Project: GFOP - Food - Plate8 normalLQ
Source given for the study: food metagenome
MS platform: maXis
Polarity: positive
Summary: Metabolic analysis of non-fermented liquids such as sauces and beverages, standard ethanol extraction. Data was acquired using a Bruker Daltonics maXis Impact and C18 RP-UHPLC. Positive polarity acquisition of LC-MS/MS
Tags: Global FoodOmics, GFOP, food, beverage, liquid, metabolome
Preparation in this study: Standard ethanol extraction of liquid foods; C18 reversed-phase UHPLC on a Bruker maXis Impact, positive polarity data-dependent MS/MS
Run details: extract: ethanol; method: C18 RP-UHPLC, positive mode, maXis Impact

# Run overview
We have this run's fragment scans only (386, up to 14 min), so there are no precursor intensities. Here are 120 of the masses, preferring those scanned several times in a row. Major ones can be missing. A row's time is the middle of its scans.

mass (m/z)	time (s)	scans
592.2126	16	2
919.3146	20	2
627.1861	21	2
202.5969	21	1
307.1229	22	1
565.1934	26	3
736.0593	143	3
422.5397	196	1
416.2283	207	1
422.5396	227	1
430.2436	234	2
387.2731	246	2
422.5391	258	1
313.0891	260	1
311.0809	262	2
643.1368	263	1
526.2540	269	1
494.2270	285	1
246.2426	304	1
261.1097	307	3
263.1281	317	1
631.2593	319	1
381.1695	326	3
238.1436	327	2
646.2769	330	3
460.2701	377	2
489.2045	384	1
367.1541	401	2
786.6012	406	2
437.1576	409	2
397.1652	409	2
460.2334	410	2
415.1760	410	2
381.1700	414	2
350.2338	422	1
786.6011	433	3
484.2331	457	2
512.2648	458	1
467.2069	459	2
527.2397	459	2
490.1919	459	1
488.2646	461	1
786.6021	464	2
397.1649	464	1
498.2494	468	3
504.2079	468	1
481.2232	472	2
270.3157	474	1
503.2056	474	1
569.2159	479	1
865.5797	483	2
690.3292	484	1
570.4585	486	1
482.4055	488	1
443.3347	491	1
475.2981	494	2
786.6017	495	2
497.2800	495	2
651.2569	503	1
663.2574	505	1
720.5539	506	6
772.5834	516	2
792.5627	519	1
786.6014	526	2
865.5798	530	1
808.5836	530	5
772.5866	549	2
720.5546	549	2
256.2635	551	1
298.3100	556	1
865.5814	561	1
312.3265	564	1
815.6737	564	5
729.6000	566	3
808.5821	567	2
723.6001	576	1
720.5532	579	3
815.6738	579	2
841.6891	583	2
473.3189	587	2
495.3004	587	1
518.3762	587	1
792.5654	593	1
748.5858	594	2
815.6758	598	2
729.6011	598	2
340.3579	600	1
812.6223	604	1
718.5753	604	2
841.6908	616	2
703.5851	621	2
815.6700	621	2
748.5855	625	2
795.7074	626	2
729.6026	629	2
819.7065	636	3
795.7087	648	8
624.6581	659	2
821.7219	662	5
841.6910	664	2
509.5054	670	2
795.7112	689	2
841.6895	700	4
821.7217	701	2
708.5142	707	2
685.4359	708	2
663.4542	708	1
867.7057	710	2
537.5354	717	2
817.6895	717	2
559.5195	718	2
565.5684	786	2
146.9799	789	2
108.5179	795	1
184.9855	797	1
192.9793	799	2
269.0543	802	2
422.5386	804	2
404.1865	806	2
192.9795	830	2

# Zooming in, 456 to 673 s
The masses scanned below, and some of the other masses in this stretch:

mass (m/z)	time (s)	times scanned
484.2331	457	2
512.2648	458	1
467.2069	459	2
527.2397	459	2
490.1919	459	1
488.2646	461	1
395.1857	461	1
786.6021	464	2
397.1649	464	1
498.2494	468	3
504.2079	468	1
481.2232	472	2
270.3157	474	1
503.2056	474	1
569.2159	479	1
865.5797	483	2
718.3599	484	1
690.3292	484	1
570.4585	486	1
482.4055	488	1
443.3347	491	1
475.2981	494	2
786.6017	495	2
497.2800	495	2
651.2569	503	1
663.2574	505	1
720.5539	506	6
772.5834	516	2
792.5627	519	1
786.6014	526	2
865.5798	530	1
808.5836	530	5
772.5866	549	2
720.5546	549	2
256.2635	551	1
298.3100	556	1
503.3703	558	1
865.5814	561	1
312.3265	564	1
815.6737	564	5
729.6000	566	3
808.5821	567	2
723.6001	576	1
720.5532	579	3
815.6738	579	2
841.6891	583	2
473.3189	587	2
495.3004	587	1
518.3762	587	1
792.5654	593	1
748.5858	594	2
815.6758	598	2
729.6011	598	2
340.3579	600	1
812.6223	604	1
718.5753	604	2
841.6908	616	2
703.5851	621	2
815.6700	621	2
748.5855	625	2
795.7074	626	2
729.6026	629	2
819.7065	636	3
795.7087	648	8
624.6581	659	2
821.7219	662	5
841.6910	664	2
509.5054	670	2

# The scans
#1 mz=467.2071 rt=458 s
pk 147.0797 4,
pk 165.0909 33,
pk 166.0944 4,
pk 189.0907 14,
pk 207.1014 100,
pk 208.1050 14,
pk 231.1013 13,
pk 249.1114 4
Tentative formulas, best first: C19H35N2O9S+, score 0.15.

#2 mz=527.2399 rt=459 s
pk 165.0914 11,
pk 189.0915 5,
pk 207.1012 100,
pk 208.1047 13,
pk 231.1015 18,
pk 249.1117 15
By mass alone: 165.0914 C10H13O2+. Tentative formulas, best first: C28H35N2O8+, score 0.27.

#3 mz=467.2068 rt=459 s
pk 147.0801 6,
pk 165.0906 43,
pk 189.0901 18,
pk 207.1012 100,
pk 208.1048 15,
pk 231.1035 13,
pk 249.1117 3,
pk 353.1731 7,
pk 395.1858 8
Tentative formulas, best first: C19H35N2O9S+, score 0.09.

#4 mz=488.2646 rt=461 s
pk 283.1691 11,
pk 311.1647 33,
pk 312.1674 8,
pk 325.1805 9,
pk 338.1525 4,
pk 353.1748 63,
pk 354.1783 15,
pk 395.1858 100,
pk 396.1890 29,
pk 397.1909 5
Tentative composition C27H38NO7+. (p = 0.52).
Fragment ions:
- 283.1691: C19H23O2+
- 311.1647: C20H23O3+ loss of C7H15NO4
- 325.1805: C21H25O3+ loss of C6H13NO4
- 353.1748: C22H25O4+ loss of C5H13NO3
- 395.1858: C24H27O5+

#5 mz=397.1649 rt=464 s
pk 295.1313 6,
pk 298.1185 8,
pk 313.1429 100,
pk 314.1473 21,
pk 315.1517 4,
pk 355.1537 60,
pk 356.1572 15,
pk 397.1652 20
Tentative composition C23H25O6+. (p = 0.89).
Fragment ions:
- 295.1313: C19H19O3+ loss of C4H6O3
- 313.1429: C19H21O4+ loss of C4H4O2
- 355.1537: C21H23O5+ loss of C2H2O
- 397.1652: C23H25O6+ (precursor)

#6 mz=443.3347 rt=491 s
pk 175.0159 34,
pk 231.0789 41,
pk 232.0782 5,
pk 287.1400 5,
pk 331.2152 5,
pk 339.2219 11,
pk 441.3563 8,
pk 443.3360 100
Ion formula C23H48NaO6+; adduct and structure open. Another ion of the same compound would help confirm this.

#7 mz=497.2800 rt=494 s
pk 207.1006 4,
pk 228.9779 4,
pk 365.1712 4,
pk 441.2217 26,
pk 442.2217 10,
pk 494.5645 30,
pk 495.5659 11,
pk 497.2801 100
Ion formula C28H43NaO4P+; adduct and structure open. Another ion of the same compound would help confirm this.

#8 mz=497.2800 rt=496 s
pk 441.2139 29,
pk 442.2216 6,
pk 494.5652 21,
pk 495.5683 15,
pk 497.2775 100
Ion formula C28H43NaO4P+; adduct and structure open. Another ion of the same compound would help confirm this.

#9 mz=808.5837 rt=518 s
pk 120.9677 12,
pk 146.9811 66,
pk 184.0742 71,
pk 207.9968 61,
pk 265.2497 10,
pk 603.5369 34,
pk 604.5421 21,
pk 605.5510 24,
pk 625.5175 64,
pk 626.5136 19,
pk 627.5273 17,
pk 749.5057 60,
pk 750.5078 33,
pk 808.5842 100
Tentative composition C44H84NNaO8P+. (p = 0.66). Likely class: Glycerophospholipids.
Fragment ions:
- 120.9677: C2H2O4P+
- 146.9811: C2H5NaO4P+
- 207.9968: C3H8NNaO6P+
- 265.2497: C16H34NaO+
- 605.5510: C39H73O4+
- 749.5057: C41H75NaO8P+ loss of C3H9N
- 808.5842: C44H84NNaO8P+ (precursor)

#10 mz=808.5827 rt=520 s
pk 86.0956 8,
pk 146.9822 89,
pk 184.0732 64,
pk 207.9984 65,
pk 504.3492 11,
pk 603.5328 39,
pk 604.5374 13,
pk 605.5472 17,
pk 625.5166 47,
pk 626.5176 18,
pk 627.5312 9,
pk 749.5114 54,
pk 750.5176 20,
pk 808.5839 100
Ion formula C44H84NNaO8P+; adduct and structure open. (p = 0.95).
Fragment ions:
- 86.0956: C5H12N+
- 146.9822: C2H5NaO4P+
- 207.9984: C3H8NNaO6P+
- 749.5114: C41H75NaO8P+ loss of C3H9N
- 808.5839: C44H84NNaO8P+ (precursor)

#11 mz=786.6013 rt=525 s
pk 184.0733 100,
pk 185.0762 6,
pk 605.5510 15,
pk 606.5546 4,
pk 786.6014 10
Fragments are those of a phosphatidylcholine. Mass fits PC 36:2, C44H84NO8P, as [M+H]+.
Fragment ions:
- 184.0733: C5H15NO4P+
- 605.5510: C39H73O4+ loss of C5H12NO4P
- 786.6014: C44H85NO8P+ (precursor)

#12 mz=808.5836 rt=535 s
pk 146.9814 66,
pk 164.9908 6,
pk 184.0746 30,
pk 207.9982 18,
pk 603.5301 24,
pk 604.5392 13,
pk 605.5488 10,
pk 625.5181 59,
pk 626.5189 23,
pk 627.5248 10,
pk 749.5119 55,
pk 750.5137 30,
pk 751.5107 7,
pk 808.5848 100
Appears at about the same time as scan 11, and the two masses fit one molecule, C44H84NO8P, as [M+H]+ there and [M+Na]+ here. The ion is then C44H84NNaO8P+.
Fragment ions:
- 146.9814: C2H5NaO4P+
- 207.9982: C3H8NNaO6P+
- 603.5301: C37H72NaO4+
- 749.5119: C41H75NaO8P+ loss of C3H9N
- 750.5137: C41H76NaO8P+•
- 751.5107: C40H75NNaO8P+•
- 808.5848: C44H84NNaO8P+ (precursor)

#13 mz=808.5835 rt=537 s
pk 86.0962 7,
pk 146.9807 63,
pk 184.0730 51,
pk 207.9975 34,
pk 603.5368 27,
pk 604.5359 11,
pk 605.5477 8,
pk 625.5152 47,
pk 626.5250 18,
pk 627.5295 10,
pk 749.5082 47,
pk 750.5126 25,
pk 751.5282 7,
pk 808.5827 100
This mass peaks at the same time as that of scan 11, and together they fit one molecule, C44H84NO8P, as [M+H]+ there and [M+Na]+ here. The ion is then C44H84NNaO8P+.
Fragment ions:
- 86.0962: C5H12N+
- 146.9807: C2H5NaO4P+
- 207.9975: C3H8NNaO6P+
- 627.5295: C39H72NaO4+ loss of C5H12NO4P
- 749.5082: C41H75NaO8P+ loss of C3H9N
- 750.5126: C41H76NaO8P+•
- 808.5827: C44H84NNaO8P+ (precursor)

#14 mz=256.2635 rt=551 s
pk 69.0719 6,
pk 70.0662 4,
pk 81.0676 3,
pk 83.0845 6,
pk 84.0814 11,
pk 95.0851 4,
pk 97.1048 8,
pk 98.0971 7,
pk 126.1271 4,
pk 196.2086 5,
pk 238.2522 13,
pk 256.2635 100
Likely formula C16H33NO ([M+H]+, ion C16H34NO+). This scan alone may not settle the call. (p = 0.91).
Fragment ions:
- 83.0845: C6H11+ loss of C10H23NO
- 84.0814: C5H10N+ loss of C11H24O
- 95.0851: C7H11+
- 98.0971: C6H12N+ loss of C10H22O
- 126.1271: C8H16N+ loss of C8H18O
- 238.2522: C16H32N+ loss of H2O
- 256.2635: C16H34NO+ (precursor)

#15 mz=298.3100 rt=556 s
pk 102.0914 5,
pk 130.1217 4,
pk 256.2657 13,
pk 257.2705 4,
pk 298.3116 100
Ion formula C19H40NO+; adduct and structure open.

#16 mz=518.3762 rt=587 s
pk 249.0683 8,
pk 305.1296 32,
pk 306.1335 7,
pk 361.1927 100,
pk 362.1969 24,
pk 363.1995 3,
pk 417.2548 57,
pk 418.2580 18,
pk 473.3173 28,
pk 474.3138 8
Neutral losses: C2H7N to 473.3173. Tentative formulas, best first: C31H53NO3P+, score 0.17.

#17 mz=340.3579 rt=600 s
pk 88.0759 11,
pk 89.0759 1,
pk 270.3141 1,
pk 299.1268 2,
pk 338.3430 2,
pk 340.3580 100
Tentative composition C22H46NO+. (p = 0.88).
Fragment ions:
- 88.0759: C4H10NO+
- 270.3141: C18H40N+ loss of C4H6O
- 340.3580: C22H46NO+ (precursor)
Structure candidates for C22H45NO [M+H]+, most likely first:
- Docosanamide, CCCCCCCCCCCCCCCCCCCCCC(N)=O 7%
- 4-octadecylmorpholine, CCCCCCCCCCCCCCCCCCN1CCOCC1 4%
- 4-(16-methylheptadecyl)morpholine, CC(C)CCCCCCCCCCCCCCCN1CCOCC1 3%
- not listed 86%

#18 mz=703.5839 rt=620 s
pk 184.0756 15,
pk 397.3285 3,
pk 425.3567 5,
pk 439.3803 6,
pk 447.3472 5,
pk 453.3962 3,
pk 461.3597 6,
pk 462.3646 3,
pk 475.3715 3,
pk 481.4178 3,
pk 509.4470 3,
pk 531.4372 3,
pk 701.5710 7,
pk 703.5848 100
Unassigned.

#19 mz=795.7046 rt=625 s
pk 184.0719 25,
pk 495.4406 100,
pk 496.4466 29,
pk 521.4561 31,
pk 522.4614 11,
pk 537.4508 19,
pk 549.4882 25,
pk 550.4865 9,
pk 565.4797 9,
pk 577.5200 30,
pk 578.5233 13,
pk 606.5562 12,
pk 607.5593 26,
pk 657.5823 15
Tentative composition C49H95O7+.
Fragment ions:
- 495.4406: C31H59O4+
- 521.4561: C33H61O4+
- 537.4508: C33H61O5+
- 549.4882: C35H65O4+
- 565.4797: C35H65O5+
- 577.5200: C37H69O4+

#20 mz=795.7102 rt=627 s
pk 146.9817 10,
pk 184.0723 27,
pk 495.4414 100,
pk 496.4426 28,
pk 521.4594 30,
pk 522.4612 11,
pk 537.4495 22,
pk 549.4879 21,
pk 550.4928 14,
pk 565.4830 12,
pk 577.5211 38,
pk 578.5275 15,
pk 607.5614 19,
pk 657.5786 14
Tentative composition C49H95O7+.
Fragment ions:
- 495.4414: C31H59O4+
- 537.4495: C33H61O5+
- 549.4879: C35H65O4+
- 565.4830: C35H65O5+
- 577.5211: C37H69O4+

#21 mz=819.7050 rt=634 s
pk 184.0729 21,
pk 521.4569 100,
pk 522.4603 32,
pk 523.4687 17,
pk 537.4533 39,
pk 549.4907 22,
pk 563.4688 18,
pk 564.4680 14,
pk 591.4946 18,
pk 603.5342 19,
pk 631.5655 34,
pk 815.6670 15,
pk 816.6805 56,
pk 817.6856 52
Likely formula C51H94O7 ([M+H]+, ion C51H95O7+). (p = 0.83).
Fragment ions:
- 521.4569: C33H61O4+
- 523.4687: C33H63O4+
- 537.4533: C33H61O5+
- 563.4688: C35H63O5+
- 591.4946: C37H67O5+
- 603.5342: C39H71O4+
- 631.5655: C41H75O4+ loss of C10H20O3

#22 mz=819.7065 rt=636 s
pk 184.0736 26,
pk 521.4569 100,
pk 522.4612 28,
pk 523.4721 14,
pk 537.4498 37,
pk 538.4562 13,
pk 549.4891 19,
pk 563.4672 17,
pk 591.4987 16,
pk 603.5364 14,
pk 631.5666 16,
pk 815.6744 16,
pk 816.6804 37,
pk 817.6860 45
Likely formula C51H94O7 ([M+H]+, ion C51H95O7+). (p = 0.83).
Fragment ions:
- 521.4569: C33H61O4+
- 523.4721: C33H63O4+
- 537.4498: C33H61O5+
- 549.4891: C35H65O4+
- 563.4672: C35H63O5+
- 591.4987: C37H67O5+
- 603.5364: C39H71O4+
- 631.5666: C41H75O4+ loss of C10H20O3

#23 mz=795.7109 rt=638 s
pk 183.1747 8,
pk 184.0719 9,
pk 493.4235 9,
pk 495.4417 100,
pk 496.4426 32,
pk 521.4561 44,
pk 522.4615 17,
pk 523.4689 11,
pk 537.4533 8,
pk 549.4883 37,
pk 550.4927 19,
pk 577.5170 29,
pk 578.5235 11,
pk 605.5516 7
Tentative composition C49H95O7+.
Fragment ions:
- 183.1747: C12H23O+
- 493.4235: C31H57O4+
- 495.4417: C31H59O4+
- 521.4561: C33H61O4+
- 523.4689: C33H63O4+
- 537.4533: C33H61O5+
- 549.4883: C35H65O4+
- 577.5170: C37H69O4+
- 605.5516: C39H73O4+ loss of C10H22O3

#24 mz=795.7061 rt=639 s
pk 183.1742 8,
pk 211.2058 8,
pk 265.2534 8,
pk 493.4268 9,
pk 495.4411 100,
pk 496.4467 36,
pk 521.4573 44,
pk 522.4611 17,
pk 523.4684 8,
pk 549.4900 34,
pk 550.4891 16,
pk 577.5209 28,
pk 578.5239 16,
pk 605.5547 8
Tentative composition C49H95O7+.
Fragment ions:
- 183.1742: C12H23O+
- 211.2058: C14H27O+
- 265.2534: C18H33O+
- 493.4268: C31H57O4+
- 495.4411: C31H59O4+
- 521.4573: C33H61O4+
- 523.4684: C33H63O4+
- 577.5209: C37H69O4+

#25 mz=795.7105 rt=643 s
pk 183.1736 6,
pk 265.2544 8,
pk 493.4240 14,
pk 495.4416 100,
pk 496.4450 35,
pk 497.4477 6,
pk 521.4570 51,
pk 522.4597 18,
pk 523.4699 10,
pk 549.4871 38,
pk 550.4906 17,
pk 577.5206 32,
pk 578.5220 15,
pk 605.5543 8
Tentative composition C49H95O7+.
Fragment ions:
- 183.1736: C12H23O+
- 493.4240: C31H57O4+
- 495.4416: C31H59O4+
- 521.4570: C33H61O4+
- 523.4699: C33H63O4+
- 549.4871: C35H65O4+
- 577.5206: C37H69O4+

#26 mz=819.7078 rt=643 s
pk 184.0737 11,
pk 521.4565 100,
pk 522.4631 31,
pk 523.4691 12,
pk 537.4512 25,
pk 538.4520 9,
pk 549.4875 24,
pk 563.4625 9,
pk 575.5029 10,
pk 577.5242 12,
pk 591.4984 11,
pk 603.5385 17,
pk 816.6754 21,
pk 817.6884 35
Likely formula C51H94O7 ([M+H]+, ion C51H95O7+). (p = 0.84).
Fragment ions:
- 521.4565: C33H61O4+
- 537.4512: C33H61O5+
- 549.4875: C35H65O4+
- 575.5029: C37H67O4+
- 591.4984: C37H67O5+

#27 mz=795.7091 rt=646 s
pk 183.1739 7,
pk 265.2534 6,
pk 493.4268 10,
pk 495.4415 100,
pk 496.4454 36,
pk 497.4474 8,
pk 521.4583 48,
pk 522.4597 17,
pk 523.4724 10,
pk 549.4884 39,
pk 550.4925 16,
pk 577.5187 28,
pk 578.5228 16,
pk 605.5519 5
Tentative composition C49H95O7+.
Fragment ions:
- 183.1739: C12H23O+
- 265.2534: C18H33O+
- 493.4268: C31H57O4+
- 495.4415: C31H59O4+
- 521.4583: C33H61O4+
- 523.4724: C33H63O4+
- 549.4884: C35H65O4+
- 577.5187: C37H69O4+
- 605.5519: C39H73O4+ loss of C10H22O3

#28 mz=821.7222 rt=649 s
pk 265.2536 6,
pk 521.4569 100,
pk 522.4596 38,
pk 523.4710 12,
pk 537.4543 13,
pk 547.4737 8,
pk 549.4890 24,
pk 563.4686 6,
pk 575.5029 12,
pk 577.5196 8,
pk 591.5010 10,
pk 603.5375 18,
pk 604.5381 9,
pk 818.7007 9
Tentative composition C51H97O7+.
Fragment ions:
- 265.2536: C18H33O+
- 521.4569: C33H61O4+
- 523.4710: C33H63O4+
- 547.4737: C35H63O4+
- 549.4890: C35H65O4+
- 563.4686: C35H63O5+
- 575.5029: C37H67O4+
- 577.5196: C37H69O4+

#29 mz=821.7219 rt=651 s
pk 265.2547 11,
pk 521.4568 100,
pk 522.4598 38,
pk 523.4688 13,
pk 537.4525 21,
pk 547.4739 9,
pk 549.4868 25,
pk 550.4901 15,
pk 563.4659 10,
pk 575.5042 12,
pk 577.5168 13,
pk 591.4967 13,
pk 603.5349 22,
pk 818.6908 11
Tentative composition C51H97O7+.
Fragment ions:
- 521.4568: C33H61O4+
- 523.4688: C33H63O4+
- 537.4525: C33H61O5+
- 547.4739: C35H63O4+
- 549.4868: C35H65O4+
- 563.4659: C35H63O5+
- 575.5042: C37H67O4+
- 577.5168: C37H69O4+
- 591.4967: C37H67O5+
- 603.5349: C39H71O4+

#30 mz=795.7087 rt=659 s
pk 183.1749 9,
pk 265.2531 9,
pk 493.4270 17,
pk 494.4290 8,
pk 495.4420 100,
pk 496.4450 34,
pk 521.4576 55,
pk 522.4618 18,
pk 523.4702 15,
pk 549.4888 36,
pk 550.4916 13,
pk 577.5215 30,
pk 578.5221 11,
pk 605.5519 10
Tentative composition C49H95O7+.
Fragment ions:
- 183.1749: C12H23O+
- 265.2531: C18H33O+
- 495.4420: C31H59O4+
- 521.4576: C33H61O4+
- 523.4702: C33H63O4+
- 549.4888: C35H65O4+
- 605.5519: C39H73O4+ loss of C10H22O3

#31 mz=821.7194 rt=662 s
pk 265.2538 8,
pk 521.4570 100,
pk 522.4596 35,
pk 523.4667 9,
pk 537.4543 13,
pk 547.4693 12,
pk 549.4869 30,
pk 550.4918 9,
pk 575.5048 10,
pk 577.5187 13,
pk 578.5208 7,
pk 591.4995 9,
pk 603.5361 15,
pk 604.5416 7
Tentative composition C51H97O7+.
Fragment ions:
- 521.4570: C33H61O4+
- 547.4693: C35H63O4+
- 549.4869: C35H65O4+
- 575.5048: C37H67O4+
- 577.5187: C37H69O4+
- 591.4995: C37H67O5+
- 603.5361: C39H71O4+

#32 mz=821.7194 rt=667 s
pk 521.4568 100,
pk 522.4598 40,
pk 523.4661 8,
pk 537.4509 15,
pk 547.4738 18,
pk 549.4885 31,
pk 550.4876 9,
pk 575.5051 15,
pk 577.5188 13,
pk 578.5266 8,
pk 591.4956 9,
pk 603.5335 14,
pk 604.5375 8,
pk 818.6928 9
Tentative composition C51H97O7+.
Fragment ions:
- 521.4568: C33H61O4+
- 537.4509: C33H61O5+
- 547.4738: C35H63O4+
- 549.4885: C35H65O4+
- 575.5051: C37H67O4+
- 577.5188: C37H69O4+
- 591.4956: C37H67O5+
- 603.5335: C39H71O4+

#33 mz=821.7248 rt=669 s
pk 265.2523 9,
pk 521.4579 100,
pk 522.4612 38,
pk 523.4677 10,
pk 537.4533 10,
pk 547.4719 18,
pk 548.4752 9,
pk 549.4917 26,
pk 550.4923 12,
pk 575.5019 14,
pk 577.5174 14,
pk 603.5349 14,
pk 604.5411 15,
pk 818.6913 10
Tentative composition C51H97O7+.
Fragment ions:
- 265.2523: C18H33O+
- 521.4579: C33H61O4+
- 537.4533: C33H61O5+
- 547.4719: C35H63O4+
- 575.5019: C37H67O4+
- 577.5174: C37H69O4+
- 603.5349: C39H71O4+
- 604.5411: C39H72O4+•

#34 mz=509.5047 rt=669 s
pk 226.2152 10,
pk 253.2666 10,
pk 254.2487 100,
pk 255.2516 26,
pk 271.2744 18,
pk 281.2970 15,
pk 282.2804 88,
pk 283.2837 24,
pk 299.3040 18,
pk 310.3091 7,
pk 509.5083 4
Ion formula C32H65N2O2+; adduct and structure open. This scan alone may not settle the call.

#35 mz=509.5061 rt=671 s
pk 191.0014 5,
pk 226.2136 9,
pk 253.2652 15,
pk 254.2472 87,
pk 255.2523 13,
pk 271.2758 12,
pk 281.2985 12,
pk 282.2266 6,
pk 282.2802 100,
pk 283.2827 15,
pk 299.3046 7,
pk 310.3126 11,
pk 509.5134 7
Tentative composition C32H65N2O2+. This scan alone may not settle the call.

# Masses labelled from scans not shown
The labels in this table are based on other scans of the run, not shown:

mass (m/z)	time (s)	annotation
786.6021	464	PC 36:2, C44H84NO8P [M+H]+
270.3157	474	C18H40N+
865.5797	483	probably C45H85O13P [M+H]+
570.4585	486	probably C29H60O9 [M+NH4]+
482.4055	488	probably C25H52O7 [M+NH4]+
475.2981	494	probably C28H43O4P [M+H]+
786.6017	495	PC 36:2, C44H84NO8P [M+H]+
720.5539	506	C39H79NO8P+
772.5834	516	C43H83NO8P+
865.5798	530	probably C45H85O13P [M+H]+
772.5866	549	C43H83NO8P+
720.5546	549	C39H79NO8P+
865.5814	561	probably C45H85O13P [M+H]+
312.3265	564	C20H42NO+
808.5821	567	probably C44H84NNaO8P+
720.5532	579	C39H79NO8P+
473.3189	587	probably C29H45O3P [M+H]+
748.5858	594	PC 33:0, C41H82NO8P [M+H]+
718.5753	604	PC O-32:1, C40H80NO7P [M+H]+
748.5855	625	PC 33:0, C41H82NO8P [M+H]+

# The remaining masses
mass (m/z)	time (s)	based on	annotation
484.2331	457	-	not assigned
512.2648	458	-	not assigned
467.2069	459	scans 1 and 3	not assigned
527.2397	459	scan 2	not assigned
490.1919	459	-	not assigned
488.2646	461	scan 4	tentatively C27H38NO7+
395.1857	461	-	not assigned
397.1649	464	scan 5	tentatively C23H25O6+
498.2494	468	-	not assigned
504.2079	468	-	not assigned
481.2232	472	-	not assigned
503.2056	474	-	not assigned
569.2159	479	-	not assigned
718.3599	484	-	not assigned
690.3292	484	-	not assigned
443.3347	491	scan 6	probably C23H48NaO6+
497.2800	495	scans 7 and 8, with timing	probably [M+Na]+ of the molecule that gives 475.2981 (C28H43O4P)
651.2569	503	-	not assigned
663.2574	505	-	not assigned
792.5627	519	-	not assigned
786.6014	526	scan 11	PC 36:2, C44H84NO8P [M+H]+
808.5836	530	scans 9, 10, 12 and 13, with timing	probably [M+Na]+ of the molecule that gives 786.6014 (PC 36:2)
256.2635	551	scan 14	probably C16H33NO [M+H]+
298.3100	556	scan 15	probably C19H40NO+
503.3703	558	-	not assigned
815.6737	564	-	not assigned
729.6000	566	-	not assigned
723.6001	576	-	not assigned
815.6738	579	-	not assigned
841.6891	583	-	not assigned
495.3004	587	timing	probably [M+Na]+ of the molecule that gives 473.3189 (C29H45O3P)
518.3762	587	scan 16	not assigned
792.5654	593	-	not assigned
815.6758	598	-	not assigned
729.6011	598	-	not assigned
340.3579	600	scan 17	tentatively C22H46NO+
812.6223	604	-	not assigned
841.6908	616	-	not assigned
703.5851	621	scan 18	not assigned
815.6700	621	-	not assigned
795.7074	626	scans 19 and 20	tentatively C49H95O7+
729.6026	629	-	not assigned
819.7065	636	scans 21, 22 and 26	probably C51H94O7 [M+H]+
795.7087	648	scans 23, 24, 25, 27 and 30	tentatively C49H95O7+
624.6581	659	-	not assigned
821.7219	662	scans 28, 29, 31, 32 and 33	tentatively C51H97O7+
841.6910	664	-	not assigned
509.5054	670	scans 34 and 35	probably C32H65N2O2+

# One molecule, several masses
- At 494 s, 2 masses probably come from one molecule, C28H43O4P: 475.2981 [M+H]+ and 497.2800 [M+Na]+.
- At 526 s, 2 masses probably come from one molecule, PC 36:2 (C44H84NO8P): 786.6014 [M+H]+ and 808.5836 [M+Na]+.
- At 587 s, 2 masses probably come from one molecule, C29H45O3P: 473.3189 [M+H]+ and 495.3004 [M+Na]+.